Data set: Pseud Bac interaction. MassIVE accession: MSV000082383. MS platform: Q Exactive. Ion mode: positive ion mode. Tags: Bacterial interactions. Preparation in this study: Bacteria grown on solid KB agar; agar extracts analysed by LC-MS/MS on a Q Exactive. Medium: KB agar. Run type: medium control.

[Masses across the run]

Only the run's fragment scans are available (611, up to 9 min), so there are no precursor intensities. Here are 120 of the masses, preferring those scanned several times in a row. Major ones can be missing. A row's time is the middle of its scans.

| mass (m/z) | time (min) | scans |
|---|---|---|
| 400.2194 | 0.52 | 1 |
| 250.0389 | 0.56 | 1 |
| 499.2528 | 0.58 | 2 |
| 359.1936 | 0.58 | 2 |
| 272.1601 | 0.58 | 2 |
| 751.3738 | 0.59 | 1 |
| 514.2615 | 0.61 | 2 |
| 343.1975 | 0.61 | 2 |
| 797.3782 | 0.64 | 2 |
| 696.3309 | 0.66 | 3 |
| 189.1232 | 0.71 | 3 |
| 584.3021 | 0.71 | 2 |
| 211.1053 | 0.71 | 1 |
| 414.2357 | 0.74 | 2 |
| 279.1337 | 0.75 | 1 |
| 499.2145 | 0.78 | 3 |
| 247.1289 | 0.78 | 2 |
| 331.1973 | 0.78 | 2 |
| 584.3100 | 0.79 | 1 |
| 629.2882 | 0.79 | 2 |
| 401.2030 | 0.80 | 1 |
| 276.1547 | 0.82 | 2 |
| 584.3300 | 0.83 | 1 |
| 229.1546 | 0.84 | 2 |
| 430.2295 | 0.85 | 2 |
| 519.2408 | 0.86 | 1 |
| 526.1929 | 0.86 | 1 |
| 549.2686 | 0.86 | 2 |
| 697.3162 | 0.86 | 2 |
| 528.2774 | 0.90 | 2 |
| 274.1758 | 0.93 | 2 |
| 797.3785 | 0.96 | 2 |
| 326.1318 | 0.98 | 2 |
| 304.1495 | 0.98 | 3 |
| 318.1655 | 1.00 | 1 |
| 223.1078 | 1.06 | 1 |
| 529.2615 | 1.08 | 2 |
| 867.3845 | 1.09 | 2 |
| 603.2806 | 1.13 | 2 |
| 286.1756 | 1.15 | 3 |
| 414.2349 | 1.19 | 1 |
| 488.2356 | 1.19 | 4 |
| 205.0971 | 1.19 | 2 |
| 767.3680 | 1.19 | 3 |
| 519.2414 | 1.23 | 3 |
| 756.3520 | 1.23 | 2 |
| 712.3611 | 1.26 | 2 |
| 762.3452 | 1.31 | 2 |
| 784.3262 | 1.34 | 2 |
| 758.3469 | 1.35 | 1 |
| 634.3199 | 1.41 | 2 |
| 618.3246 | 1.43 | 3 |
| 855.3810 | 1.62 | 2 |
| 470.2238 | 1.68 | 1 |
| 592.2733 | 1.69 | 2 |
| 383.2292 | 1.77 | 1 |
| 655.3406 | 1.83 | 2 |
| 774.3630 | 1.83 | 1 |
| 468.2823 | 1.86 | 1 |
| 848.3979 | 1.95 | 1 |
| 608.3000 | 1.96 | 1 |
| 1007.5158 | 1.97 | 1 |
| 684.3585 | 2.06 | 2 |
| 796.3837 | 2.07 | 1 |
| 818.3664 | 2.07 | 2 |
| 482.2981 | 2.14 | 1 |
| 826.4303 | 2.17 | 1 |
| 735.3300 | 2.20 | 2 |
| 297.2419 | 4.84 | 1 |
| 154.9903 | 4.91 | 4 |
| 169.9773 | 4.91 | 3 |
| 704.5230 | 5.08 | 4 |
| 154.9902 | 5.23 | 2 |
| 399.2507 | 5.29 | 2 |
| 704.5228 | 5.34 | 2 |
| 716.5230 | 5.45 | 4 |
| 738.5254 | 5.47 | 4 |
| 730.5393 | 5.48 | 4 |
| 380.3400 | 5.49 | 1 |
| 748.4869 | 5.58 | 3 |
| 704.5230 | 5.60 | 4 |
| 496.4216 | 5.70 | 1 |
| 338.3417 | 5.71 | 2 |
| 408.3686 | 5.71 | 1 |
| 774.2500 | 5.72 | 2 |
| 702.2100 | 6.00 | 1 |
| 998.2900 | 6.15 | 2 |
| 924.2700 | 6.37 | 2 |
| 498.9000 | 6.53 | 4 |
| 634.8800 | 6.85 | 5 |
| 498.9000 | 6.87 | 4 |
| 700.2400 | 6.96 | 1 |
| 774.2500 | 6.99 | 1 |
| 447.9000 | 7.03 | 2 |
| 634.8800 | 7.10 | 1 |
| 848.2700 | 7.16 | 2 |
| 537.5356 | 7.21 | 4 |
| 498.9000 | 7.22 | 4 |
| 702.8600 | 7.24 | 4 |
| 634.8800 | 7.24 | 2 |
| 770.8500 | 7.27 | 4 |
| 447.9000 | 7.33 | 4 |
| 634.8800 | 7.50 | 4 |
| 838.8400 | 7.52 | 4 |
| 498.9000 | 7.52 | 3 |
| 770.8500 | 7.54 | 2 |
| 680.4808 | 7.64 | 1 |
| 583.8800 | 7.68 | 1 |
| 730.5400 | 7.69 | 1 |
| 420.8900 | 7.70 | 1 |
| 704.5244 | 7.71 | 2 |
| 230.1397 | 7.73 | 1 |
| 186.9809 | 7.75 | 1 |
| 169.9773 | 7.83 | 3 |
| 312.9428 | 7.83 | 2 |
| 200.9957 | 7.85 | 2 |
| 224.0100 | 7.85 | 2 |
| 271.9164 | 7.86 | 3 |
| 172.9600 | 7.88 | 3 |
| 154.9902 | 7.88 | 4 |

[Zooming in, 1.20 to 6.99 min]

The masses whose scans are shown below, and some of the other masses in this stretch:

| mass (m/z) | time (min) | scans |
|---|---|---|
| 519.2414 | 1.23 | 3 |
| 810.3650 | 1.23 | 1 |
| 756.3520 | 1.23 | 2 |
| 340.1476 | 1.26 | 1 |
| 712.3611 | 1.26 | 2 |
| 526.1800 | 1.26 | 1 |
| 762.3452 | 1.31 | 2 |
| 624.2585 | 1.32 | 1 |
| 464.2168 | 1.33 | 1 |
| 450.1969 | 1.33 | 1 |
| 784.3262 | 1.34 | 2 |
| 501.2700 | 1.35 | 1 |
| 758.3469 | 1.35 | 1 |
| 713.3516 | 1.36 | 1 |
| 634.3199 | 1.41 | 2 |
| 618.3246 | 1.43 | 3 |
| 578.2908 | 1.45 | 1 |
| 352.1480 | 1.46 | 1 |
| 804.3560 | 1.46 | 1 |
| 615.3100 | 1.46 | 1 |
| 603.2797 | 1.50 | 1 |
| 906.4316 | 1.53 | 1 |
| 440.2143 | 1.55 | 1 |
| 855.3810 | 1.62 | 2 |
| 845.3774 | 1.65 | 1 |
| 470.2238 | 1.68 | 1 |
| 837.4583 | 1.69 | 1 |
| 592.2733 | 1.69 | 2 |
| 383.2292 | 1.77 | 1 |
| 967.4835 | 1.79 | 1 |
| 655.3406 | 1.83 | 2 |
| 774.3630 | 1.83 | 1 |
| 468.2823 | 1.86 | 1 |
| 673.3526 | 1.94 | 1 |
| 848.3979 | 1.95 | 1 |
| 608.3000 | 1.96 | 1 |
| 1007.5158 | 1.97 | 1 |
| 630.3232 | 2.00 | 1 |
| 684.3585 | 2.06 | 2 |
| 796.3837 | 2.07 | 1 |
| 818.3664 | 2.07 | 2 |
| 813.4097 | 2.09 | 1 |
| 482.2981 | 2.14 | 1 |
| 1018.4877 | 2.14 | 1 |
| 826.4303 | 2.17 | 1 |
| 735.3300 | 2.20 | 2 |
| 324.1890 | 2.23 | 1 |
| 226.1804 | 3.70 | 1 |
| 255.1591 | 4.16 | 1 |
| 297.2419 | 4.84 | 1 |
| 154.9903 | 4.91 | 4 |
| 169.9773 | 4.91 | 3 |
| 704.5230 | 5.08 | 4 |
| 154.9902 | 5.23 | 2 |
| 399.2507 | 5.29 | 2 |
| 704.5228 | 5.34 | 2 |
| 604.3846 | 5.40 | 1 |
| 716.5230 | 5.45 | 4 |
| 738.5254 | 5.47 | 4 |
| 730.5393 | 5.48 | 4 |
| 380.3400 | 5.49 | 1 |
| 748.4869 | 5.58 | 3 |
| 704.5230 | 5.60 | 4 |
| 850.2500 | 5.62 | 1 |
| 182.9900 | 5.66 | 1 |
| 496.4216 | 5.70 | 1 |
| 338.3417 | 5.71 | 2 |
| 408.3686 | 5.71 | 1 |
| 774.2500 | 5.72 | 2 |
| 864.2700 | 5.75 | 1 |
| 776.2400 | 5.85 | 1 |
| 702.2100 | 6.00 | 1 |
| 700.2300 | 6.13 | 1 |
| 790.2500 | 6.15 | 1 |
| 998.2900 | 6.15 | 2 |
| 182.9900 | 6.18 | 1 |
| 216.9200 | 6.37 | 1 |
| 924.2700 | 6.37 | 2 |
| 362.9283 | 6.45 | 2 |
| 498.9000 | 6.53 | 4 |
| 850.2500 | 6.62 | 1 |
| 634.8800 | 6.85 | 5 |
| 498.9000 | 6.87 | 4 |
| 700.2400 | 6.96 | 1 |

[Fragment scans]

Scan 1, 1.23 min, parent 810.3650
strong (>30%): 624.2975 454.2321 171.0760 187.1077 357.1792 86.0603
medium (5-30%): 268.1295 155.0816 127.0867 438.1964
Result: Ion C34H52N9O14+, likely [M+H]+ of C34H51N9O14; structure open.
Structure candidates for C34H51N9O14 [M+H]+, most likely first:
- CC(NC(=O)C1CCCN1C(=O)CNC(=O)C1CC(O)CN1C(=O)C1CCCN1C(=O)CNC(=O)C1CC(O)CN1C(=O)C(CCC(=O)O)NC(=O)CN)C(=O)O (in silico): 0.14
- not listed: 0.86
Peak formulas, by exact mass:
- 86.0603 = C4H8NO+
- 127.0867 = C6H11N2O+
- 155.0816 = C7H11N2O2+
- 171.0760 = C7H11N2O3+
- 187.1077 = C8H15N2O3+

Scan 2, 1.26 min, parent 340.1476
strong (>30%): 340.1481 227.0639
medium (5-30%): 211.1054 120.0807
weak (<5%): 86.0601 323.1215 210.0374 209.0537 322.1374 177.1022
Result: Ion C13H23N3NaO6+, likely [M+Na]+ of C13H23N3O6; structure open.
Peak formulas, by exact mass:
- 86.0601 = C4H8NO+
- 120.0807 = C8H10N+
- 177.1022 = C10H13N2O+
- 209.0537 = C7H10N2NaO4+
- 210.0374 = C7H9NNaO5+
- 211.1054 = C8H16N2NaO3+
- 227.0639 = C7H12N2NaO5+
- 322.1374 = C13H21N3NaO5+ (loss of H2O)
- 323.1215 = C13H20N2NaO6+ (loss of NH3)
- 340.1481 = precursor

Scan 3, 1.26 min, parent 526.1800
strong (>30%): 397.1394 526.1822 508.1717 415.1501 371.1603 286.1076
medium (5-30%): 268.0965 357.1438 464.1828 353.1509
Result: Formula candidates: C26H28N3O9+, score 0.12. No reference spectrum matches.

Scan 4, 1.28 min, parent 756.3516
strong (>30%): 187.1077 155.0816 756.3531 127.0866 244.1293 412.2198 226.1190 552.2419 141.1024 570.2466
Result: Ion formula probably C31H50N9O13+.
Peak formulas, by exact mass:
- 127.0866 = C6H11N2O+
- 141.1024 = C7H13N2O+
- 155.0816 = C7H11N2O2+
- 187.1077 = C8H15N2O3+
- 226.1190 = C10H16N3O3+
- 756.3531 = precursor

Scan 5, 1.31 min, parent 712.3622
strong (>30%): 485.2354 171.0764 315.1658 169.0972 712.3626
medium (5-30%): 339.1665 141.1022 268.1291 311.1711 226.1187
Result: Fragments with one fitting formula: 171.0764 C7H11N2O3+, 169.0972 C8H13N2O2+, 141.1022 C7H13N2O+. Formula: undetermined. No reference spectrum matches.

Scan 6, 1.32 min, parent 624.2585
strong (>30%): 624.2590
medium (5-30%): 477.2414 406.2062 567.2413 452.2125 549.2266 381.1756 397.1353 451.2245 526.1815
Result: Ion formula probably C24H39N7NaO11+.
Peak formulas, by exact mass:
- 549.2266 = C22H34N6NaO9+ (loss of C2H5NO2)
- 624.2590 = precursor

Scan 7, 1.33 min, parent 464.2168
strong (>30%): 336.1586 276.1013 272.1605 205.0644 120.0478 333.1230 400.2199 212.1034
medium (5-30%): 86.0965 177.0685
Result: Ion C18H34N5O7S+, likely [M+H]+ of C18H33N5O7S; structure open.
Peak formulas, by exact mass:
- 86.0965 = C5H12N+
- 120.0478 = C4H10NOS+
- 177.0685 = C6H13N2O2S+
- 212.1034 = C9H14N3O3+
- 272.1605 = C12H22N3O4+
- 276.1013 = C10H18N3O4S+
- 333.1230 = C12H21N4O5S+
- 336.1586 = C13H26N3O5S+
- 400.2199 = C17H30N5O6+ (loss of CH4OS)

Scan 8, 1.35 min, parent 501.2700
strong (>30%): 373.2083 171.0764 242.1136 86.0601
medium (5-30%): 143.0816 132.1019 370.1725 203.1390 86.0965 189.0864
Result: Fragments with one fitting formula: 171.0764 C7H11N2O3+, 143.0816 C6H11N2O2+, 132.1019 C6H14NO2+, 86.0965 C5H12N+, 86.0601 C4H8NO+. Formula: undetermined. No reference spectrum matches.

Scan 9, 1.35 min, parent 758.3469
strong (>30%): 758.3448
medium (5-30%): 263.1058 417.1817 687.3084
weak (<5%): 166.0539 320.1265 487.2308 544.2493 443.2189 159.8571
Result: Ion formula probably C32H49N9NaO11+. A better scan would help confirm this.

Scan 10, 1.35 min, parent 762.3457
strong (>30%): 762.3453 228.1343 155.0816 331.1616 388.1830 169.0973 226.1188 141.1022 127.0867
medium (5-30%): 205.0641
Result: Ion formula probably C30H52N9O12S+.
Peak formulas, by exact mass:
- 127.0867 = C6H11N2O+
- 141.1022 = C7H13N2O+
- 155.0816 = C7H11N2O2+
- 762.3453 = precursor

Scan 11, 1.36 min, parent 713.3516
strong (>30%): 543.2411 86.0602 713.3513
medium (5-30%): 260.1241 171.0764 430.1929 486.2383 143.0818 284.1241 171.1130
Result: Fragments with one fitting formula: 171.1130 C8H15N2O2+, 171.0764 C7H11N2O3+, 143.0818 C6H11N2O2+, 86.0602 C4H8NO+. Formula: undetermined. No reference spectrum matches.

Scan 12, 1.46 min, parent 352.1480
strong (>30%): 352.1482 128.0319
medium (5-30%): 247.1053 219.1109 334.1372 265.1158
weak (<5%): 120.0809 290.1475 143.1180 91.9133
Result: Ion C14H23N3NaO6+, likely [M+Na]+ of C14H23N3O6; structure open.
Peak formulas, by exact mass:
- 128.0319 = C3H7NNaO3+
- 219.1109 = C10H16N2NaO2+
- 247.1053 = C11H16N2NaO3+
- 265.1158 = C11H18N2NaO4+ (loss of C3H5NO2)
- 334.1372 = C14H21N3NaO5+ (loss of H2O)
- 352.1482 = precursor

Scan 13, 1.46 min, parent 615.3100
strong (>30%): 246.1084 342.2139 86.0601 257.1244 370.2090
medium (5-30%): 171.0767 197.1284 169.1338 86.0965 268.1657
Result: Ion formula probably C25H43N8O10+.
Peak formulas, by exact mass:
- 86.0601 = C4H8NO+
- 86.0965 = C5H12N+
- 169.1338 = C9H17N2O+
- 171.0767 = C7H11N2O3+
- 197.1284 = C10H17N2O2+
- 246.1084 = C9H16N3O5+
- 257.1244 = C10H17N4O4+
- 268.1657 = C13H22N3O3+
- 370.2090 = C16H28N5O5+

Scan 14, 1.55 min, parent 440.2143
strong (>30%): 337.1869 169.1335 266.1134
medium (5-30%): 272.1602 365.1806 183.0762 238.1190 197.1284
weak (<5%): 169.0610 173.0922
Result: Ion C19H30N5O7+, likely [M+H]+ of C19H29N5O7; structure open.
Structure candidates for C19H29N5O7 [M+H]+, most likely first:
- CC(C)C(NC(=O)C1CCCN1C(=O)CNC(=O)C1CCC(=O)N1)C(=O)NCC(=O)O (in silico): 0.22
- not listed: 0.78
Peak formulas, by exact mass:
- 169.0610 = C7H9N2O3+
- 169.1335 = C9H17N2O+
- 183.0762 = C8H11N2O3+
- 197.1284 = C10H17N2O2+
- 238.1190 = C11H16N3O3+
- 266.1134 = C12H16N3O4+
- 272.1602 = C12H22N3O4+
- 337.1869 = C16H25N4O4+
- 365.1806 = C17H25N4O5+ (loss of C2H5NO2)

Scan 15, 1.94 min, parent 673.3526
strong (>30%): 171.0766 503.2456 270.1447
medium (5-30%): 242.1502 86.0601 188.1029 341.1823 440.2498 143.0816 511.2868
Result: Ion C28H49N8O11+, likely [M+H]+ of C28H48N8O11; structure open.
Peak formulas, by exact mass:
- 86.0601 = C4H8NO+
- 143.0816 = C6H11N2O2+
- 171.0766 = C7H11N2O3+
- 188.1029 = C7H14N3O3+
- 242.1502 = C11H20N3O3+
- 270.1447 = C12H20N3O4+
- 503.2456 = C20H35N6O9+

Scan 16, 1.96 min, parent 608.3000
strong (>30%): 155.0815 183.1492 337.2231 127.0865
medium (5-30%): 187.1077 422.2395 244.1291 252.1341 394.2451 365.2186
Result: Ion C25H43N7NaO9+, likely [M+Na]+ of C25H43N7O9; structure open. Another ion of the same compound would help confirm this.
Peak formulas, by exact mass:
- 127.0865 = C6H11N2O+
- 155.0815 = C7H11N2O2+
- 183.1492 = C10H19N2O+
- 187.1077 = C8H15N2O3+
- 252.1341 = C12H18N3O3+

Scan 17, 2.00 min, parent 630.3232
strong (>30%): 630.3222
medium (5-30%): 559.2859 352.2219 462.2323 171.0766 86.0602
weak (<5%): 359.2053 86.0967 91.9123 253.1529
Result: Ion C28H45N7NaO8+, likely [M+Na]+ of C28H45N7O8; structure open. Class: Polypeptides. Another ion of the same compound would help confirm this.
Peak formulas, by exact mass:
- 86.0602 = C4H8NO+
- 86.0967 = C5H12N+
- 171.0766 = C7H11N2O3+
- 253.1529 = C11H22N2NaO3+
- 630.3222 = precursor

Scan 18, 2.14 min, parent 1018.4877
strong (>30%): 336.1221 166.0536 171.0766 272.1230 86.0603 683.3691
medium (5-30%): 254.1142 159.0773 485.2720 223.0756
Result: Fragments with one fitting formula: 171.0766 C7H11N2O3+, 86.0603 C4H8NO+. Formula: undetermined. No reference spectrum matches.

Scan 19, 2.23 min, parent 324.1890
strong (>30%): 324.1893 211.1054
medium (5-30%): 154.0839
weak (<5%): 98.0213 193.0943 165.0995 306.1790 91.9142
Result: Ion C14H27N3NaO4+, likely [M+Na]+ of C14H27N3O4; structure open.
Peak formulas, by exact mass:
- 98.0213 = C2H5NNaO2+
- 154.0839 = C6H13NNaO2+
- 211.1054 = C8H16N2NaO3+
- 324.1893 = precursor

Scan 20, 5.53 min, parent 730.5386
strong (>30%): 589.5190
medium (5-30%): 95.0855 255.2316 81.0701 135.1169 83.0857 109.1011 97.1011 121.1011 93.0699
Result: phosphatidylethanolamine; PE 35:2; C40H76NO8P; [M+H]+.
Peak formulas, by exact mass:
- 81.0701 = C6H9+
- 83.0857 = C6H11+
- 93.0699 = C7H9+
- 95.0855 = C7H11+
- 97.1011 = C7H13+
- 109.1011 = C8H13+
- 121.1011 = C9H13+
- 135.1169 = C10H15+
- 255.2316 = C16H31O2+
- 589.5190 = C38H69O4+

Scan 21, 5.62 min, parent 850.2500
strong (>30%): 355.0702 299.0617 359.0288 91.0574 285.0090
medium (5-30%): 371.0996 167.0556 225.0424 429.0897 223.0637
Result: Likely siloxane background ion.

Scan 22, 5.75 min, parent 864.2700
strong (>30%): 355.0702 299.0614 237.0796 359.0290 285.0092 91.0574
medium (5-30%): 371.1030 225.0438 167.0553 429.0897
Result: Likely siloxane background ion.

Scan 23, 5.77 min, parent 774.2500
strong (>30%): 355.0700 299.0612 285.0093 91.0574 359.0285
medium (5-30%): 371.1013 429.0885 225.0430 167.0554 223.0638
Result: Likely siloxane background ion.

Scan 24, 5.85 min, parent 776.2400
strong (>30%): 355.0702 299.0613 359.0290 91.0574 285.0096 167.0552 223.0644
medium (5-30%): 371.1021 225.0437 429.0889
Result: Likely siloxane background ion.

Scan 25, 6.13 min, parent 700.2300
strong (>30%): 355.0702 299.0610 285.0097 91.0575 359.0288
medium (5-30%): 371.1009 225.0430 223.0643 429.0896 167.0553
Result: Likely siloxane background ion.

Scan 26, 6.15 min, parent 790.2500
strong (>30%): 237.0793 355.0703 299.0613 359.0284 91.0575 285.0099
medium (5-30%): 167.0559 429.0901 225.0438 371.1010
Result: Likely siloxane background ion.

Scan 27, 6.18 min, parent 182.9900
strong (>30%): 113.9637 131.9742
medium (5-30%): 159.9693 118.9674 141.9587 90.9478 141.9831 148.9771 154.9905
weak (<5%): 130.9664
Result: Likely inorganic or metal-containing ion.

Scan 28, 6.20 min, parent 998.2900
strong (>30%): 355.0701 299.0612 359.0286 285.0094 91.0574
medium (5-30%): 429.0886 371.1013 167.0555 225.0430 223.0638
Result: Likely siloxane background ion.

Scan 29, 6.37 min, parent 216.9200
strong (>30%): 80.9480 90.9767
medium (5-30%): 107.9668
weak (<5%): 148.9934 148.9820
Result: Likely inorganic or metal-containing ion.

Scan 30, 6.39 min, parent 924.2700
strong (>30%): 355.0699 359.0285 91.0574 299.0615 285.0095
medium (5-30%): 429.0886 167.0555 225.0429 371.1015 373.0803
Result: Likely siloxane background ion.

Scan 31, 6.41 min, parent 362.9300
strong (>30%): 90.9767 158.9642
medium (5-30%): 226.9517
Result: Likely salt cluster ion.

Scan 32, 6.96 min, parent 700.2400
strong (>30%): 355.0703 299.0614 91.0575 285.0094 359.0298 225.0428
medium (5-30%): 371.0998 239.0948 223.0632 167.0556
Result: Likely siloxane background ion.

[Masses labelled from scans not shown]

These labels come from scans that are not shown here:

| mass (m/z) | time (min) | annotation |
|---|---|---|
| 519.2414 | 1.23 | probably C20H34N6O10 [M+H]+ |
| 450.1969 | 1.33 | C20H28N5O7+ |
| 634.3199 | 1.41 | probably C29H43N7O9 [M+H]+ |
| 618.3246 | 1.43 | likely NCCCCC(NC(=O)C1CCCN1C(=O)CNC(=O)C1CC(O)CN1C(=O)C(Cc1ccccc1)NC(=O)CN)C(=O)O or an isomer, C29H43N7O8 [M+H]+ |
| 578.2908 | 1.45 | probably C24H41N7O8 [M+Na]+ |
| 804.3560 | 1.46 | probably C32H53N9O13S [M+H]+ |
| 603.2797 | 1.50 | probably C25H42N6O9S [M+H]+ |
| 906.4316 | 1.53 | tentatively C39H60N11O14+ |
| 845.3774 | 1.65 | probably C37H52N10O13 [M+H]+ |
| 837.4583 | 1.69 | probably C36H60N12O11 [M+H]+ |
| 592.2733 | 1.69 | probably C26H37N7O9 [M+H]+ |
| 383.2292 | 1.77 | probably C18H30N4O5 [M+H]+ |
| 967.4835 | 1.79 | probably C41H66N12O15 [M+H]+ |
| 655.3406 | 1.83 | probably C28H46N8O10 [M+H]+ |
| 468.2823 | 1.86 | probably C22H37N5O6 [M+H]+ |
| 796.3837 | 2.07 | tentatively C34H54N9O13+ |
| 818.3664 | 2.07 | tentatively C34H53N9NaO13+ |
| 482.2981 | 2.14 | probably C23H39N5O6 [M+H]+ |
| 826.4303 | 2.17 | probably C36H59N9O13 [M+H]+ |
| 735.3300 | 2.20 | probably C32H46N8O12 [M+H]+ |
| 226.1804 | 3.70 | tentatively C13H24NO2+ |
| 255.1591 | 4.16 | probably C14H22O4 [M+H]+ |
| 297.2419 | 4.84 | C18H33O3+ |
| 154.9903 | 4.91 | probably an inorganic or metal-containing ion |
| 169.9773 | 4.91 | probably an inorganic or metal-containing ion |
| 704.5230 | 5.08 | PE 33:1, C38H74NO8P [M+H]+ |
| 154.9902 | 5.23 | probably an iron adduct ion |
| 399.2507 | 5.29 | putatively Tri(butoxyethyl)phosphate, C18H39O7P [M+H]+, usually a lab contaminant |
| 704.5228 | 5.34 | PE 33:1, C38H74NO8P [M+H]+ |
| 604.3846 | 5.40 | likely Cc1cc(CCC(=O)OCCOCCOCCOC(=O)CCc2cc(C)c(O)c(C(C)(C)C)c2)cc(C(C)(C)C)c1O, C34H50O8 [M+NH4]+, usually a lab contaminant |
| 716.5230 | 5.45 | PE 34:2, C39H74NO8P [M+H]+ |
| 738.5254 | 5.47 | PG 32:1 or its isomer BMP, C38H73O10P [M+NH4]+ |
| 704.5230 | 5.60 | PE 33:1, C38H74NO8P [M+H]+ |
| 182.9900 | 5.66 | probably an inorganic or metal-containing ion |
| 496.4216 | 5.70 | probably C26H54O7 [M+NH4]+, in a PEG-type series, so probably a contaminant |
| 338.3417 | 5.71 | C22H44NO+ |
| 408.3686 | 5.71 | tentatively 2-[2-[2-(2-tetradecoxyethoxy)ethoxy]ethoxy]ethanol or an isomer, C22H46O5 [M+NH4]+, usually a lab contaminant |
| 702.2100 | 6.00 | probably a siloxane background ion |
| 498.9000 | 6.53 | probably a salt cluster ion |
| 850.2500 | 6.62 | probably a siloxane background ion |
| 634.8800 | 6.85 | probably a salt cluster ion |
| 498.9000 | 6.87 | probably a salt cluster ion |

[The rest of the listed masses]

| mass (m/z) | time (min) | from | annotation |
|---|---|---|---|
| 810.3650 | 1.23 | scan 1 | probably C34H51N9O14 [M+H]+ |
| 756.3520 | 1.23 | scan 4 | tentatively C31H50N9O13+ |
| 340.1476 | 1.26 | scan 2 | probably C13H23N3O6 [M+Na]+ |
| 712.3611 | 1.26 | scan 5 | unknown |
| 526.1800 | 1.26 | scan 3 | unknown |
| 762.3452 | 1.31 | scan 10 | tentatively C30H52N9O12S+ |
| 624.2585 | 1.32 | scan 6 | tentatively C24H39N7NaO11+ |
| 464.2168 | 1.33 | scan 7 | probably C18H33N5O7S [M+H]+ |
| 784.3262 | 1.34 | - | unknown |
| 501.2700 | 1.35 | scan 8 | unknown |
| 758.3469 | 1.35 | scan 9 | tentatively C32H49N9NaO11+ |
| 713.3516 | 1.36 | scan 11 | unknown |
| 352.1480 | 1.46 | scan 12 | probably C14H23N3O6 [M+Na]+ |
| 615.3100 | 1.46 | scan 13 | tentatively C25H43N8O10+ |
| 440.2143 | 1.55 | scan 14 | probably C19H29N5O7 [M+H]+ |
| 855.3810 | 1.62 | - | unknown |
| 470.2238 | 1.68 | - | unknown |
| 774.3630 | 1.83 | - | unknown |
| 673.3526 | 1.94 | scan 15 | probably C28H48N8O11 [M+H]+ |
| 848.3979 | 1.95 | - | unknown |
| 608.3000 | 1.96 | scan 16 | probably C25H43N7O9 [M+Na]+ |
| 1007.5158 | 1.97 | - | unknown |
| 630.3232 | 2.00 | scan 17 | probably C28H45N7O8 [M+Na]+ |
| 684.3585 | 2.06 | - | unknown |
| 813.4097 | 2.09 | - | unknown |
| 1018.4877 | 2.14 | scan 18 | unknown |
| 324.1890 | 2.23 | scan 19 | probably C14H27N3O4 [M+Na]+ |
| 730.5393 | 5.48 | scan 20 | PE 35:2, C40H76NO8P [M+H]+ |
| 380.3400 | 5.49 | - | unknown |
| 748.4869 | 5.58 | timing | probably [M+2Na-H]+ of the molecule that gives 704.5230 (PE 33:1) |
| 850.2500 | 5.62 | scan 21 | probably a siloxane background ion |
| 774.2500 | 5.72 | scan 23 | probably a siloxane background ion |
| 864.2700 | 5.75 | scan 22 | probably a siloxane background ion |
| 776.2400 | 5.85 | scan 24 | probably a siloxane background ion |
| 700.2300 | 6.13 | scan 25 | probably a siloxane background ion |
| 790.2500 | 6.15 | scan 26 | probably a siloxane background ion |
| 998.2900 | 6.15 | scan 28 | probably a siloxane background ion |
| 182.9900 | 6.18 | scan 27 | probably an inorganic or metal-containing ion |
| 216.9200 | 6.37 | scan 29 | probably an inorganic or metal-containing ion |
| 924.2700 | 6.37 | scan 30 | probably a siloxane background ion |
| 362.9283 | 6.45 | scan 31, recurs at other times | probably a salt cluster ion (perhaps background, or a peak's tail) |
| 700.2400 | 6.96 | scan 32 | probably a siloxane background ion |

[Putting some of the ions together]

- At 5.60 min, 2 masses probably come from one molecule, PE 33:1 (C38H74NO8P): 704.5230 [M+H]+ and 748.4869 [M+2Na-H]+.